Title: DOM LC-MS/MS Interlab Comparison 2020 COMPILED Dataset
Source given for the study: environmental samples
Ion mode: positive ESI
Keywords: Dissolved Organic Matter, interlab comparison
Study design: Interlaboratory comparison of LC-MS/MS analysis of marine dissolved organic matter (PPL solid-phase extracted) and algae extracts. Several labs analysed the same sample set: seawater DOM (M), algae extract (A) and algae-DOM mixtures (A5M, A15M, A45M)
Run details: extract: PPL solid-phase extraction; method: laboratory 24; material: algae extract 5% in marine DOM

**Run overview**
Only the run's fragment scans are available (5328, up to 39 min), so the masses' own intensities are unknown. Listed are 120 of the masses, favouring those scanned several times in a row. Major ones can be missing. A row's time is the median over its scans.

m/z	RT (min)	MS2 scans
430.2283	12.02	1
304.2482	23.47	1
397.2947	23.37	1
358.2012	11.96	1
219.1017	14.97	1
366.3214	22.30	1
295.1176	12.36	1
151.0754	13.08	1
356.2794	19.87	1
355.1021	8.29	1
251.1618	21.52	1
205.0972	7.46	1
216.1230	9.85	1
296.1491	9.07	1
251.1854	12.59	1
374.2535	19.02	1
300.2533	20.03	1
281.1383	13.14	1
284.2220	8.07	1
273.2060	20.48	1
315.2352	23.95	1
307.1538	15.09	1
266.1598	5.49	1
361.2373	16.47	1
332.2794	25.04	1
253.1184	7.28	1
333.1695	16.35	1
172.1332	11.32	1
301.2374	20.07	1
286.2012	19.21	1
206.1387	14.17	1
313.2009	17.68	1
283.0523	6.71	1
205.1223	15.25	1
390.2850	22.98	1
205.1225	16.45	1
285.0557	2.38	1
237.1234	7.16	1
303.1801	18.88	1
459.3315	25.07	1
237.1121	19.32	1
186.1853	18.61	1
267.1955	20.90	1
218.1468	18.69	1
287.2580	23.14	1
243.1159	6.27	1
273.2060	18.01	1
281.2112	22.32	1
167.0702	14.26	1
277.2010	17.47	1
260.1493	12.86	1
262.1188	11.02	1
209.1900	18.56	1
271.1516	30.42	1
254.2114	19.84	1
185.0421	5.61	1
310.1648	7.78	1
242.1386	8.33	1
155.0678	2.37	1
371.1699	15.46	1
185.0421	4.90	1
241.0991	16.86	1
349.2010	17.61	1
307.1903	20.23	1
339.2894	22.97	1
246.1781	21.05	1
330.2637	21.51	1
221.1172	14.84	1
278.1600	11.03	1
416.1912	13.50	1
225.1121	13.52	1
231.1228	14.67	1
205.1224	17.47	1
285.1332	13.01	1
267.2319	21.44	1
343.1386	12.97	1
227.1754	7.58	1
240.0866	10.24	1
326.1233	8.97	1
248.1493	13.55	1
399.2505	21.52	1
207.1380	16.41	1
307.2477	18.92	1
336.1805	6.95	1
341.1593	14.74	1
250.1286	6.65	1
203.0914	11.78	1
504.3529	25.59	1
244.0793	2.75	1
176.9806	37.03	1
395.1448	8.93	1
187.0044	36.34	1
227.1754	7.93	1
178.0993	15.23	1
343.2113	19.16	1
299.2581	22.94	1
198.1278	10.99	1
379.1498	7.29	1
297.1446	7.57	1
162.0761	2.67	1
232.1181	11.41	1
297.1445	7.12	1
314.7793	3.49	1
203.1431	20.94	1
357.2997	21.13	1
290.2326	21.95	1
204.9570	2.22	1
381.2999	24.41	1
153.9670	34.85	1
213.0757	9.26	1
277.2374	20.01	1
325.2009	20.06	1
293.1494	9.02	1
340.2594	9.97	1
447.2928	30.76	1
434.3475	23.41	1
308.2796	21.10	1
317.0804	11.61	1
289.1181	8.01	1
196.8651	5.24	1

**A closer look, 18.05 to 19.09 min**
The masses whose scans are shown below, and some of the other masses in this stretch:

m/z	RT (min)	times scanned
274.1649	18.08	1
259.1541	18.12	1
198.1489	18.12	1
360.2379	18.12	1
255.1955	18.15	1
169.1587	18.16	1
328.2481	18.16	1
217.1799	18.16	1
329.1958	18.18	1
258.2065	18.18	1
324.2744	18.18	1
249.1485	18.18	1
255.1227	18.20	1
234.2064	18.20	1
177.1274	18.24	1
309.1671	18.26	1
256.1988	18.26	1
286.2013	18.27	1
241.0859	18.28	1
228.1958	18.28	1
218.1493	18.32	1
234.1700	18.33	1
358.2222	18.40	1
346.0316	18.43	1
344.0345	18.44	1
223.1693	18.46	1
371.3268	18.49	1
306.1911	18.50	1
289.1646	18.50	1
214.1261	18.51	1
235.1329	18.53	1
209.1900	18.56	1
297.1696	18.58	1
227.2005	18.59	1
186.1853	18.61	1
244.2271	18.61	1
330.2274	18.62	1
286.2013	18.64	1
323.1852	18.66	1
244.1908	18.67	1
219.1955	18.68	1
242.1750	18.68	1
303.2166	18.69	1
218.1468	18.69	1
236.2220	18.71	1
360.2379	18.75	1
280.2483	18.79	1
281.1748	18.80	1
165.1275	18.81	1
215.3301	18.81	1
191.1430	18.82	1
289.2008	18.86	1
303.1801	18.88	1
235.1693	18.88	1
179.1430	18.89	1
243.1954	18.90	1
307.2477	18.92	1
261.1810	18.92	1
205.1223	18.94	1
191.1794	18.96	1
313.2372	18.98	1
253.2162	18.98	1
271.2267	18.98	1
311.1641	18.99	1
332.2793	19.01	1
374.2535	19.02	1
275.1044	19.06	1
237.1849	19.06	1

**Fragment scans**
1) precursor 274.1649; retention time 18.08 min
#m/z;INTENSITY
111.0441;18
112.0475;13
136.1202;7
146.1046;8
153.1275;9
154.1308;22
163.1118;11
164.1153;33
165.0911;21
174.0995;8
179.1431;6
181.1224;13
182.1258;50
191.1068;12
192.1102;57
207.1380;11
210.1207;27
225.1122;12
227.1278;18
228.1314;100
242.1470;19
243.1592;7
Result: Low-mass fragments fit 153.1275 C10H17O+, 111.0441 C6H7O2+. Formula: undetermined. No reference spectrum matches.

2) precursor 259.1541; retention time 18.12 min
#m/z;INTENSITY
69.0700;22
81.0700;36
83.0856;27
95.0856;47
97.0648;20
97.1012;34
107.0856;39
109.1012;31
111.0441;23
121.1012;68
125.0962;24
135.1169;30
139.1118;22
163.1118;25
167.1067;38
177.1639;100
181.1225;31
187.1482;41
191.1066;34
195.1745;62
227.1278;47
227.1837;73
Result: Ion C13H23O5+, likely [M+H]+ of C13H22O5; structure open.
Assigned peaks:
  227.1278: C12H19O4+ loss of CH4O
  191.1066: C12H15O2+
  181.1225: C11H17O2+ loss of C2H6O3
  167.1067: C10H15O2+ loss of C3H8O3
  163.1118: C11H15O+
  139.1118: C9H15O+
  135.1169: C10H15+
  125.0962: C8H13O+
  121.1012: C9H13+
  111.0441: C6H7O2+
  109.1012: C8H13+
  107.0856: C8H11+
  97.1012: C7H13+
  97.0648: C6H9O+
  95.0856: C7H11+
  83.0856: C6H11+
  81.0700: C6H9+
  69.0700: C5H9+

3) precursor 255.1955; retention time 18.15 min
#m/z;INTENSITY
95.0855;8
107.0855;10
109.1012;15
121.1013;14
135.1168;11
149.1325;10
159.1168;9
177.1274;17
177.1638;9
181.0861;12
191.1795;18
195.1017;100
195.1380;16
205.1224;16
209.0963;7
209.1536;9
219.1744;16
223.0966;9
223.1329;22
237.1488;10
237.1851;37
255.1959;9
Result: Ion C15H27O3+, likely [M+H]+ of C15H26O3; structure open.

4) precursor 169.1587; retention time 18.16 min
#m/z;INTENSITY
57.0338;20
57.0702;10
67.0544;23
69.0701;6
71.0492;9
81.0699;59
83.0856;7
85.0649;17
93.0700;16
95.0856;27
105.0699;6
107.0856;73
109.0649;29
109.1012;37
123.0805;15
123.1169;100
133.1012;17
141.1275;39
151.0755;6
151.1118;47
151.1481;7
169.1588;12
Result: Ion C11H21O+, likely [M+H]+ of C11H20O; structure open.
Assigned peaks:
  169.1588: C11H21O+ precursor
  151.1481: C11H19+ loss of H2O
  141.1275: C9H17O+ loss of C2H4
  123.1169: C9H15+ loss of C2H6O
  109.1012: C8H13+ loss of C3H8O
  107.0856: C8H11+
  95.0856: C7H11+ loss of C4H10O
  85.0649: C5H9O+ loss of C6H12
  83.0856: C6H11+ loss of C5H10O
  81.0699: C6H9+ loss of C5H12O
  71.0492: C4H7O+ loss of C7H14
  69.0701: C5H9+
  67.0544: C5H7+
  57.0702: C4H9+
  57.0338: C3H5O+

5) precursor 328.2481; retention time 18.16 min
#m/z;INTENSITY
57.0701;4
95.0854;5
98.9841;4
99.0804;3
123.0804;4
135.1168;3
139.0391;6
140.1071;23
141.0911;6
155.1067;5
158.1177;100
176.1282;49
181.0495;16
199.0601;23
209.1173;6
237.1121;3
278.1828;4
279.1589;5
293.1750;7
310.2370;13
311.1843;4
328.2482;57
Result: [M+H]+ of C18H33NO4; probably CC(C)CC1NC(=O)CCCCCCCC(C)OC(=O)CC1O or a near isomer.
Assigned peaks:
  328.2482: C18H34NO4+ precursor
  310.2370: C18H32NO3+ loss of H2O
  176.1282: C8H18NO3+
  158.1177: C8H16NO2+
  155.1067: C9H15O2+
  141.0911: C8H13O2+
  140.1071: C8H14NO+
  139.0391: C7H7O3+
  95.0854: C7H11+
  57.0701: C4H9+

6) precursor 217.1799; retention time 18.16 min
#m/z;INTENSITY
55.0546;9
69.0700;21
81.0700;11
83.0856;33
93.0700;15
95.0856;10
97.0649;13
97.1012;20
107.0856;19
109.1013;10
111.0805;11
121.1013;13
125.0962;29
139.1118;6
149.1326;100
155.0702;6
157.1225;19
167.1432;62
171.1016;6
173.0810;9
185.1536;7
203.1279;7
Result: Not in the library, but it fragments like Dodecanedioic acid (O=C(O)CCCCCCCCCCC(=O)O) offset by -13.9793 = +H2 -O. (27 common, 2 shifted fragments) So [M+H]+ of C12H24O3. Most simply a carbonyl reduced to CH2, position undetermined. Treat the relationship as a lead only.
Assigned peaks:
  185.1536: C11H21O2+ loss of CH4O
  167.1432: C11H19O+
  149.1326: C11H17+
  121.1013: C9H13+
  111.0805: C7H11O+
  109.1013: C8H13+
  107.0856: C8H11+
  97.1012: C7H13+
  97.0649: C6H9O+
  95.0856: C7H11+
  93.0700: C7H9+
  83.0856: C6H11+
  81.0700: C6H9+
  69.0700: C5H9+
  55.0546: C4H7+

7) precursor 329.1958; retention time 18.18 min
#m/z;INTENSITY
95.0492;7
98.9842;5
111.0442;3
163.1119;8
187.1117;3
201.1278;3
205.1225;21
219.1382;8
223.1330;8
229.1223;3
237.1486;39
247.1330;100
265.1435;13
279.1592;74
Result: Composition C17H29O6+; not identified further.
Assigned peaks:
  279.1592: C16H23O4+
  265.1435: C15H21O4+
  247.1330: C15H19O3+
  237.1486: C14H21O3+ loss of C3H8O3
  223.1330: C13H19O3+
  219.1382: C14H19O2+
  163.1119: C11H15O+
  95.0492: C6H7O+

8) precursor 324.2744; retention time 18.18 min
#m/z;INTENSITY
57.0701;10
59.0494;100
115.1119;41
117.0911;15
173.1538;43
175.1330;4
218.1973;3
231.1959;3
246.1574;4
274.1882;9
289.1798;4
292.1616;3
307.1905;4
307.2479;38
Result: Ion C16H38NO5+, likely [M+NH4]+ of C16H34O5; structure open.
Assigned peaks:
  307.2479: C16H35O5+ loss of NH3
  173.1538: C10H21O2+
  117.0911: C6H13O2+
  115.1119: C7H15O+
  59.0494: C3H7O+
  57.0701: C4H9+

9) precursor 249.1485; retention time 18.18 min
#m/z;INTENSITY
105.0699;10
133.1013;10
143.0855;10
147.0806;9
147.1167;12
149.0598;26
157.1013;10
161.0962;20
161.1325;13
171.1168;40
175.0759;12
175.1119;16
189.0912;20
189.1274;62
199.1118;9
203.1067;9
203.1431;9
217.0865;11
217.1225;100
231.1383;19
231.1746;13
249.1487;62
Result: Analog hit: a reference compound | CC1C(=O)OC2C1CCC1(C)C(=O)C(=O)C(O)C(C)C21 | [M+H]+ | delta -31.9898 | -O2. 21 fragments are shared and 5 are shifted. Likely C15H20O3, observed as [M+H]+. Treat the relationship as a lead only.
Assigned peaks:
  249.1487: C15H21O3+ precursor
  231.1383: C15H19O2+ loss of H2O
  217.1225: C14H17O2+ loss of CH4O
  203.1431: C14H19O+ loss of CH2O2
  199.1118: C14H15O+
  189.1274: C13H17O+ loss of C2H4O2
  189.0912: C12H13O2+ loss of C3H8O
  175.1119: C12H15O+ loss of C3H6O2
  175.0759: C11H11O2+ loss of C4H10O
  171.1168: C13H15+ loss of C2H6O3
  161.1325: C12H17+ loss of C3H4O3
  161.0962: C11H13O+ loss of C4H8O2
  157.1013: C12H13+ loss of C3H8O3
  147.1167: C11H15+
  147.0806: C10H11O+
  143.0855: C11H11+
  133.1013: C10H13+
  105.0699: C8H9+

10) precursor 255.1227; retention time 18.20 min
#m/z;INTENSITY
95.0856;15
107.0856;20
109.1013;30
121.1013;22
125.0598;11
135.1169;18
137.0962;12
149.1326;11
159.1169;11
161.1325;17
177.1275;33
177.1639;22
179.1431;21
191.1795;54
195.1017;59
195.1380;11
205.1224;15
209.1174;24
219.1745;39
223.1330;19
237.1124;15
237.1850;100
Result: Ion formula probably C13H19O5+.
Assigned peaks:
  237.1124: C13H17O4+ loss of H2O
  209.1174: C12H17O3+ loss of CH2O2
  195.1017: C11H15O3+ loss of C2H4O2
  177.1275: C12H17O+ loss of CH2O4
  159.1169: C12H15+ loss of CH4O5
  149.1326: C11H17+
  137.0962: C9H13O+
  135.1169: C10H15+
  125.0598: C7H9O2+
  121.1013: C9H13+
  109.1013: C8H13+
  107.0856: C8H11+
  95.0856: C7H11+

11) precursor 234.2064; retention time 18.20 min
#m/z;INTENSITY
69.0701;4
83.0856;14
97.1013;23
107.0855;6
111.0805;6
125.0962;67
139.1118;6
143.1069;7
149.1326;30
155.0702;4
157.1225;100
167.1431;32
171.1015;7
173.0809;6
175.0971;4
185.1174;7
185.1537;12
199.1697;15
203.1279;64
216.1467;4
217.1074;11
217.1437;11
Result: Ion C12H28NO3+, likely [M+NH4]+ of C12H24O3; structure open.
Assigned peaks:
  199.1697: C12H23O2+ loss of H2O + NH3
  185.1537: C11H21O2+
  167.1431: C11H19O+
  157.1225: C9H17O2+
  149.1326: C11H17+
  139.1118: C9H15O+
  125.0962: C8H13O+
  111.0805: C7H11O+
  107.0855: C8H11+
  97.1013: C7H13+
  83.0856: C6H11+

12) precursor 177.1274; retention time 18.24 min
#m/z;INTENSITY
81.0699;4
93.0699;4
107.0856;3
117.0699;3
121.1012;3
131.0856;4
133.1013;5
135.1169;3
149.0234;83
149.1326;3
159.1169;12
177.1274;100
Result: Composition C12H17O+; not identified further.

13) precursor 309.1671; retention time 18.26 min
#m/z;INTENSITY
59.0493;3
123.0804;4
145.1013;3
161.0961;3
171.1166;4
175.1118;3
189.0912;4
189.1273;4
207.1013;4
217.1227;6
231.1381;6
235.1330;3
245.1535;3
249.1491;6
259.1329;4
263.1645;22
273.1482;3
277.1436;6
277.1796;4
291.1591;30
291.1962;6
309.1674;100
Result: Composition C15H26NaO5+; not identified further. This ion alone may not settle the call.

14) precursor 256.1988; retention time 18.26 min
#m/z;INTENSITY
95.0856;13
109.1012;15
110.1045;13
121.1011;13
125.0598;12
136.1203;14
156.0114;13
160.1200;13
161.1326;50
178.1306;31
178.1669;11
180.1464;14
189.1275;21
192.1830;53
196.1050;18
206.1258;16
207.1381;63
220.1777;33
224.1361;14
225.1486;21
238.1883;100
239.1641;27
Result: Losses from the precursor: H2O to 238.1883, 2 H2O to 220.1777, CH2O2 + H2O to 192.1830. Formula: undetermined. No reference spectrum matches.

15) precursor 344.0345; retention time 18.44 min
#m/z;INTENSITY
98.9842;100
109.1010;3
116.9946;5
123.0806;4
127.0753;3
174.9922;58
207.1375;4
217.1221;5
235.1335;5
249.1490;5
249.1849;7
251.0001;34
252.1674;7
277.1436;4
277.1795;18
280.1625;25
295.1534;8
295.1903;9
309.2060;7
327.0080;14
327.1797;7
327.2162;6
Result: Tentatively Tris(1-chloro-2-propyl)phosphate, CC(CCl)OP(=O)(OC(C)CCl)OC(C)CCl or a related isomer (C9H18Cl3O4P, [M+NH4]+).
Assigned peaks:
  327.0080: C9H19Cl3O4P+ loss of NH3
Structure candidates for C9H18Cl3O4P [M+NH4]+, most likely first:
  Tris(1-chloro-2-propyl)phosphate, CC(CCl)OP(=O)(OC(C)CCl)OC(C)CCl (0.11)
  Tris(3-chloropropyl) phosphate, O=P(OCCCCl)(OCCCCl)OCCCCl (0.07)
  Tris(2-chloropropyl) phosphate, CC(Cl)COP(=O)(OCC(C)Cl)OCC(C)Cl (0.03)
  not listed (0.79)

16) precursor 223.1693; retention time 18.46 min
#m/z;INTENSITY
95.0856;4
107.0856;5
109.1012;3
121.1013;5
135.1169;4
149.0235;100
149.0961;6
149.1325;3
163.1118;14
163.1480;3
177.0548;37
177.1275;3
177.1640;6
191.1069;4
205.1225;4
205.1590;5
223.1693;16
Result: Composition C14H23O2+; not identified further. May be an in-source fragment. Much of the strong signal is not assigned to this ion.

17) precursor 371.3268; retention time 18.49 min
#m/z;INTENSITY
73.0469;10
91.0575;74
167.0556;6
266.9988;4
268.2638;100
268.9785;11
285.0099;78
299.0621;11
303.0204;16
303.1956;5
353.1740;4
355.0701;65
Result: Reads as siloxane background ion.

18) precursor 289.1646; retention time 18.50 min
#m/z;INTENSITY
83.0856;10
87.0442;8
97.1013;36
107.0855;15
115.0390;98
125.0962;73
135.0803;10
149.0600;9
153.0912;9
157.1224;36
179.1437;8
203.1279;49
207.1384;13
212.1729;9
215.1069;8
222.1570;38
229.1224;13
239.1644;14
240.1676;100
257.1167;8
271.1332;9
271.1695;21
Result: Composition C14H25O6+; not identified further. This ion alone may not settle the call.
Assigned peaks:
  207.1384: C13H19O2+
  203.1279: C10H19O4+ loss of C4H6O2
  179.1437: C12H19O+
  157.1224: C9H17O2+
  153.0912: C9H13O2+
  149.0600: C9H9O2+
  135.0803: C9H11O+
  125.0962: C8H13O+
  115.0390: C5H7O3+
  107.0855: C8H11+
  97.1013: C7H13+
  87.0442: C4H7O2+
  83.0856: C6H11+

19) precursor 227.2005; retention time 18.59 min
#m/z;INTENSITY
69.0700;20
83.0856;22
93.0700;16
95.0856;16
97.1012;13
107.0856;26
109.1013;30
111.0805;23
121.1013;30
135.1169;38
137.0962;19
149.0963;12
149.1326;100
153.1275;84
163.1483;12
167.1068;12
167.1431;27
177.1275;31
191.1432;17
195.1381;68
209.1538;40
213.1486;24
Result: Ion C14H27O2+, likely [M+H]+ of C14H26O2; structure open.
Assigned peaks:
  167.1431: C11H19O+ loss of C3H8O
  163.1483: C12H19+
  153.1275: C10H17O+ loss of C4H10O
  149.1326: C11H17+
  121.1013: C9H13+
  111.0805: C7H11O+
  109.1013: C8H13+
  107.0856: C8H11+
  97.1012: C7H13+
  95.0856: C7H11+
  93.0700: C7H9+
  83.0856: C6H11+
  69.0700: C5H9+

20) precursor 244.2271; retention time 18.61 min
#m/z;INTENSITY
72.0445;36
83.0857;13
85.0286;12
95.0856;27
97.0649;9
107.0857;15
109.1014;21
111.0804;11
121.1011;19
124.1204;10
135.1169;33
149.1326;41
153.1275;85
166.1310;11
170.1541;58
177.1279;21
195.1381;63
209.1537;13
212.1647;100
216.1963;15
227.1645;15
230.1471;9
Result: Composition C14H30NO2+; not identified further. Much of the strong signal is not assigned to this ion.

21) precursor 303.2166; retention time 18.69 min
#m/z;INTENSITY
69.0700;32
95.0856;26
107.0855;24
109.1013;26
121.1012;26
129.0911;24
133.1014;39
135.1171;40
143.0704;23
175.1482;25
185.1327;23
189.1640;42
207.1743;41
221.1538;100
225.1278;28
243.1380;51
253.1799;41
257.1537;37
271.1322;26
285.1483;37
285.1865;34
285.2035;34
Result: Ion C16H31O5+, likely [M+H]+ of C16H30O5; structure open.
Assigned peaks:
  253.1799: C15H25O3+
  221.1538: C14H21O2+
  207.1743: C14H23O+
  189.1640: C14H21+
  185.1327: C14H17+
  175.1482: C13H19+
  143.0704: C7H11O3+
  135.1171: C10H15+
  133.1014: C10H13+
  129.0911: C7H13O2+
  121.1012: C9H13+
  109.1013: C8H13+
  107.0855: C8H11+
  95.0856: C7H11+
  69.0700: C5H9+
Structure candidates for C16H30O5 [M+H]+, most likely first:
  Plakortether F, CCC(CC1(C)CC(CC)C(OC)O1)C(O)CC(=O)OC (0.14)
  dimethyl 3-hydroxytetradecanedioate, COC(=O)CCCCCCCCCCC(O)CC(=O)OC (0.04)
  not listed (0.82)

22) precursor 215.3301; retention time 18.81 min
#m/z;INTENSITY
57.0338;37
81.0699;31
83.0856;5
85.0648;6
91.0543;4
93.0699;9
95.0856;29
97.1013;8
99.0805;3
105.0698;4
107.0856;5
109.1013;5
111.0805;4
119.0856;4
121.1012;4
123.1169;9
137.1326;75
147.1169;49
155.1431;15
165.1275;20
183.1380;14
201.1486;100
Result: Formula: undetermined. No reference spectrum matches.

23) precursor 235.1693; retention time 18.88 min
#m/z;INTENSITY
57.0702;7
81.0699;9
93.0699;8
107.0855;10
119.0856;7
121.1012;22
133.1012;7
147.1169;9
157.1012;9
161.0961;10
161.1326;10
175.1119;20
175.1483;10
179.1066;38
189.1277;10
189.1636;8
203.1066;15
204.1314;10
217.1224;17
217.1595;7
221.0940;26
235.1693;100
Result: Ion C15H23O2+, likely [M+H]+ of C15H22O2; structure open.
Assigned peaks:
  235.1693: C15H23O2+ precursor
  217.1595: C15H21O+ loss of H2O
  189.1636: C14H21+ loss of CH2O2
  189.1277: C13H17O+ loss of C2H6O
  179.1066: C11H15O2+ loss of C4H8
  175.1483: C13H19+ loss of C2H4O2
  175.1119: C12H15O+ loss of C3H8O
  161.1326: C12H17+ loss of C3H6O2
  161.0961: C11H13O+ loss of C4H10O
  157.1012: C12H13+
  147.1169: C11H15+ loss of C4H8O2
  133.1012: C10H13+
  121.1012: C9H13+
  119.0856: C9H11+
  107.0855: C8H11+
  93.0699: C7H9+
  81.0699: C6H9+
  57.0702: C4H9+
Structure candidates, most likely first:
  Valerenic acid, CC(=CC1CCC(C)C2CCC(C)=C12)C(=O)O as [M+H]+ (0.37)
  7-methylidene-10-oxo-4-propan-2-ylundec-5-enoic acid, C=C(C=CC(CCC(=O)O)C(C)C)CCC(C)=O as [M+H-H2O]+ (0.04)
  not listed (0.59)

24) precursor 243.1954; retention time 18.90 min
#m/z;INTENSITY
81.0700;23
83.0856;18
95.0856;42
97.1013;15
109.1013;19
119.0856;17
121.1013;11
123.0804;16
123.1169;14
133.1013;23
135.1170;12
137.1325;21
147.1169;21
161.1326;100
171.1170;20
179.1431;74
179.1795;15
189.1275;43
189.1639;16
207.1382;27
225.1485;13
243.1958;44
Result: Ion C14H27O3+, likely [M+H]+ of C14H26O3; structure open.
Assigned peaks:
  243.1958: C14H27O3+ precursor
  189.1639: C14H21+ loss of 3 H2O
  179.1795: C13H23+ loss of CH2O2 + H2O
  179.1431: C12H19O+
  161.1326: C12H17+
  147.1169: C11H15+
  137.1325: C10H17+
  133.1013: C10H13+
  123.1169: C9H15+
  123.0804: C8H11O+
  121.1013: C9H13+
  119.0856: C9H11+
  109.1013: C8H13+
  97.1013: C7H13+
  95.0856: C7H11+
  83.0856: C6H11+
  81.0700: C6H9+

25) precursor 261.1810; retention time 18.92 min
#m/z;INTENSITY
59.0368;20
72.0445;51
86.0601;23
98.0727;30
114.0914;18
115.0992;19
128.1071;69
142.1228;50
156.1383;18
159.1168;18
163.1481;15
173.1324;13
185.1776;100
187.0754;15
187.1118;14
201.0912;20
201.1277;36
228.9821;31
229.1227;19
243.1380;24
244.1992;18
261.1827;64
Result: Low-mass fragments fit 163.1481 C12H19+, 156.1383 C9H18NO+, 142.1228 C8H16NO+, 128.1071 C7H14NO+, 114.0914 C6H12NO+, 86.0601 C4H8NO+, 72.0445 C3H6NO+. Formula candidates: C12H25N2O4+ 0.24. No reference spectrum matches.

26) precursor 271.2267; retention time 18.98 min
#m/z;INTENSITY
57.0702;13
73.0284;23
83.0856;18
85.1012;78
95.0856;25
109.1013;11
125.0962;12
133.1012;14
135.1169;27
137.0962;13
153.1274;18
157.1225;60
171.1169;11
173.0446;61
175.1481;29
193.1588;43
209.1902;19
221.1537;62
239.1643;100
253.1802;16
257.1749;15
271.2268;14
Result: Ion formula probably C16H31O3+. This ion alone may not settle the call.
Assigned peaks:
  271.2268: C16H31O3+ precursor
  209.1902: C14H25O+ loss of C2H6O2
  193.1588: C13H21O+
  175.1481: C13H19+
  157.1225: C9H17O2+
  153.1274: C10H17O+
  137.0962: C9H13O+
  135.1169: C10H15+
  133.1012: C10H13+
  125.0962: C8H13O+
  109.1013: C8H13+
  95.0856: C7H11+
  85.1012: C6H13+
  83.0856: C6H11+
  73.0284: C3H5O2+
  57.0702: C4H9+

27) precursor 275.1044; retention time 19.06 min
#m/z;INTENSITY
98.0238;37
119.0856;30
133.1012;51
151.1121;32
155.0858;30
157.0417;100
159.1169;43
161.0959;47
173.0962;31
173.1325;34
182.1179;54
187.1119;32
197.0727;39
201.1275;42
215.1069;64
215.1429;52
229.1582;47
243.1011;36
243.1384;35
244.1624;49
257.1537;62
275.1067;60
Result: Ion formula probably C13H20ClO4+. The call may need more than this one scan.
Assigned peaks:
  275.1067: C13H20ClO4+ precursor
  197.0727: C11H14ClO+ loss of C2H6O3
  187.1119: C13H15O+
  173.1325: C13H17+
  173.0962: C12H13O+
  161.0959: C11H13O+
  159.1169: C12H15+
  157.0417: C8H10ClO+
  155.0858: C12H11+
  151.1121: C10H15O+
  133.1012: C10H13+
  119.0856: C9H11+

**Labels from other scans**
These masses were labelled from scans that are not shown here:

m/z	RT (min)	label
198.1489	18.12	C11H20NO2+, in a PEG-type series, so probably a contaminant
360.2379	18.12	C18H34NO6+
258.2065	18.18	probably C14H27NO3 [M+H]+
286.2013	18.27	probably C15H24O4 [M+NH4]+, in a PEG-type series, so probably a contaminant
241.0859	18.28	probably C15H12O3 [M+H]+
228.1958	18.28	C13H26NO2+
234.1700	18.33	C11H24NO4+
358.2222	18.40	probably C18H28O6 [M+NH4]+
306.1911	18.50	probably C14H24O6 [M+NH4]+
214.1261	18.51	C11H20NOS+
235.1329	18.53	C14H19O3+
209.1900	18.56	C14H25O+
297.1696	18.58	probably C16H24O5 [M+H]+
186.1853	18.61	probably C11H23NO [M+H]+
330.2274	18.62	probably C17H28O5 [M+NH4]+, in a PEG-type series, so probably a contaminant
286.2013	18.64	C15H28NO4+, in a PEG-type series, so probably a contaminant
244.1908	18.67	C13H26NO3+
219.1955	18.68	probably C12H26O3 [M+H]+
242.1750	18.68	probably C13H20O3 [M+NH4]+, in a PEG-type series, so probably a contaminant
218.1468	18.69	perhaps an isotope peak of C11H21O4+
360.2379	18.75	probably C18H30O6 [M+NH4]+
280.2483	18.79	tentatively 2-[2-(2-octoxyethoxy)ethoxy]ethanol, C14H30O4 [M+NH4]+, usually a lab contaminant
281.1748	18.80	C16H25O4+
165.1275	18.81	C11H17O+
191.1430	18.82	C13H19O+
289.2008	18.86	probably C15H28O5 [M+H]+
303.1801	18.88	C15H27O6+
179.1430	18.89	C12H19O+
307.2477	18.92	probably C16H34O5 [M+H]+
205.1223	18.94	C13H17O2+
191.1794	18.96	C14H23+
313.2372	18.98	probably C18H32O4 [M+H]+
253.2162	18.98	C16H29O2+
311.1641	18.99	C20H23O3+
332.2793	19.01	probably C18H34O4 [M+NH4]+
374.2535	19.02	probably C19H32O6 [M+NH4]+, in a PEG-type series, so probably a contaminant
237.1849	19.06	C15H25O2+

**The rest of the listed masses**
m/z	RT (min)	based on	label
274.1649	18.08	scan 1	not assigned
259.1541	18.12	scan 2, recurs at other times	probably C13H22O5 [M+H]+ (perhaps background, or a peak's tail)
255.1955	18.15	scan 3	probably C15H26O3 [M+H]+
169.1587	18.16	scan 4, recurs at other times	probably C11H20O [M+H]+ (perhaps background, or a peak's tail)
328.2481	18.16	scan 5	likely CC(C)CC1NC(=O)CCCCCCCC(C)OC(=O)CC1O or an isomer, C18H33NO4 [M+H]+
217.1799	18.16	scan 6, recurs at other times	probably C12H24O3 [M+H]+ (perhaps background, or a peak's tail)
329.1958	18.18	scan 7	C17H29O6+
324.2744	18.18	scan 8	probably C16H34O5 [M+NH4]+
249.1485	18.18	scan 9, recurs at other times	probably C15H20O3 [M+H]+ (perhaps background, or a peak's tail)
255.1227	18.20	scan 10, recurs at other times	tentatively C13H19O5+ (perhaps background, or a peak's tail)
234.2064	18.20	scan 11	probably C12H24O3 [M+NH4]+
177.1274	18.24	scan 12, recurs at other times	probably C12H17O+ (perhaps background, or a peak's tail)
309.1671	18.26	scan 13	probably C15H26NaO5+
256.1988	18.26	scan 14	not assigned
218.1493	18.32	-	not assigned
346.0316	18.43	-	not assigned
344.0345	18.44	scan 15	tentatively Tris(1-chloro-2-propyl)phosphate or an isomer, C9H18Cl3O4P [M+NH4]+, usually a lab contaminant
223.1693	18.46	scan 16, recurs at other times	probably C14H23O2+ (the spectrum may be mixed) (perhaps background, or a peak's tail)
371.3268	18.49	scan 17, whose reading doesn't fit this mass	not assigned
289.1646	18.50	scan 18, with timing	probably [M+H]+ of the molecule that gives 306.1911 (C14H24O6)
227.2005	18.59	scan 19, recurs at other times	probably C14H26O2 [M+H]+ (perhaps background, or a peak's tail)
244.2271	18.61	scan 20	probably C14H30NO2+ (the spectrum may be mixed)
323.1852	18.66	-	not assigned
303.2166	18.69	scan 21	probably C16H30O5 [M+H]+
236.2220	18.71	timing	probably [M+NH4]+ of the molecule that gives 219.1955 (C12H26O3)
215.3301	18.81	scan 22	not assigned
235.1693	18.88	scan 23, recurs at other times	probably C15H22O2 [M+H]+ (perhaps background, or a peak's tail)
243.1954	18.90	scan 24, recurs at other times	probably C14H26O3 [M+H]+ (perhaps background, or a peak's tail)
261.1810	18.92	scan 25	not assigned
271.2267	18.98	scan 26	tentatively C16H31O3+
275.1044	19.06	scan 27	tentatively C13H20ClO4+

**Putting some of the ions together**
- At 18.50 min, 2 masses probably come from one molecule, C14H24O6: 306.1911 [M+NH4]+ and 289.1646 [M+H]+.
- At 18.68 min, 2 masses probably come from one molecule, C12H26O3: 219.1955 [M+H]+ and 236.2220 [M+NH4]+.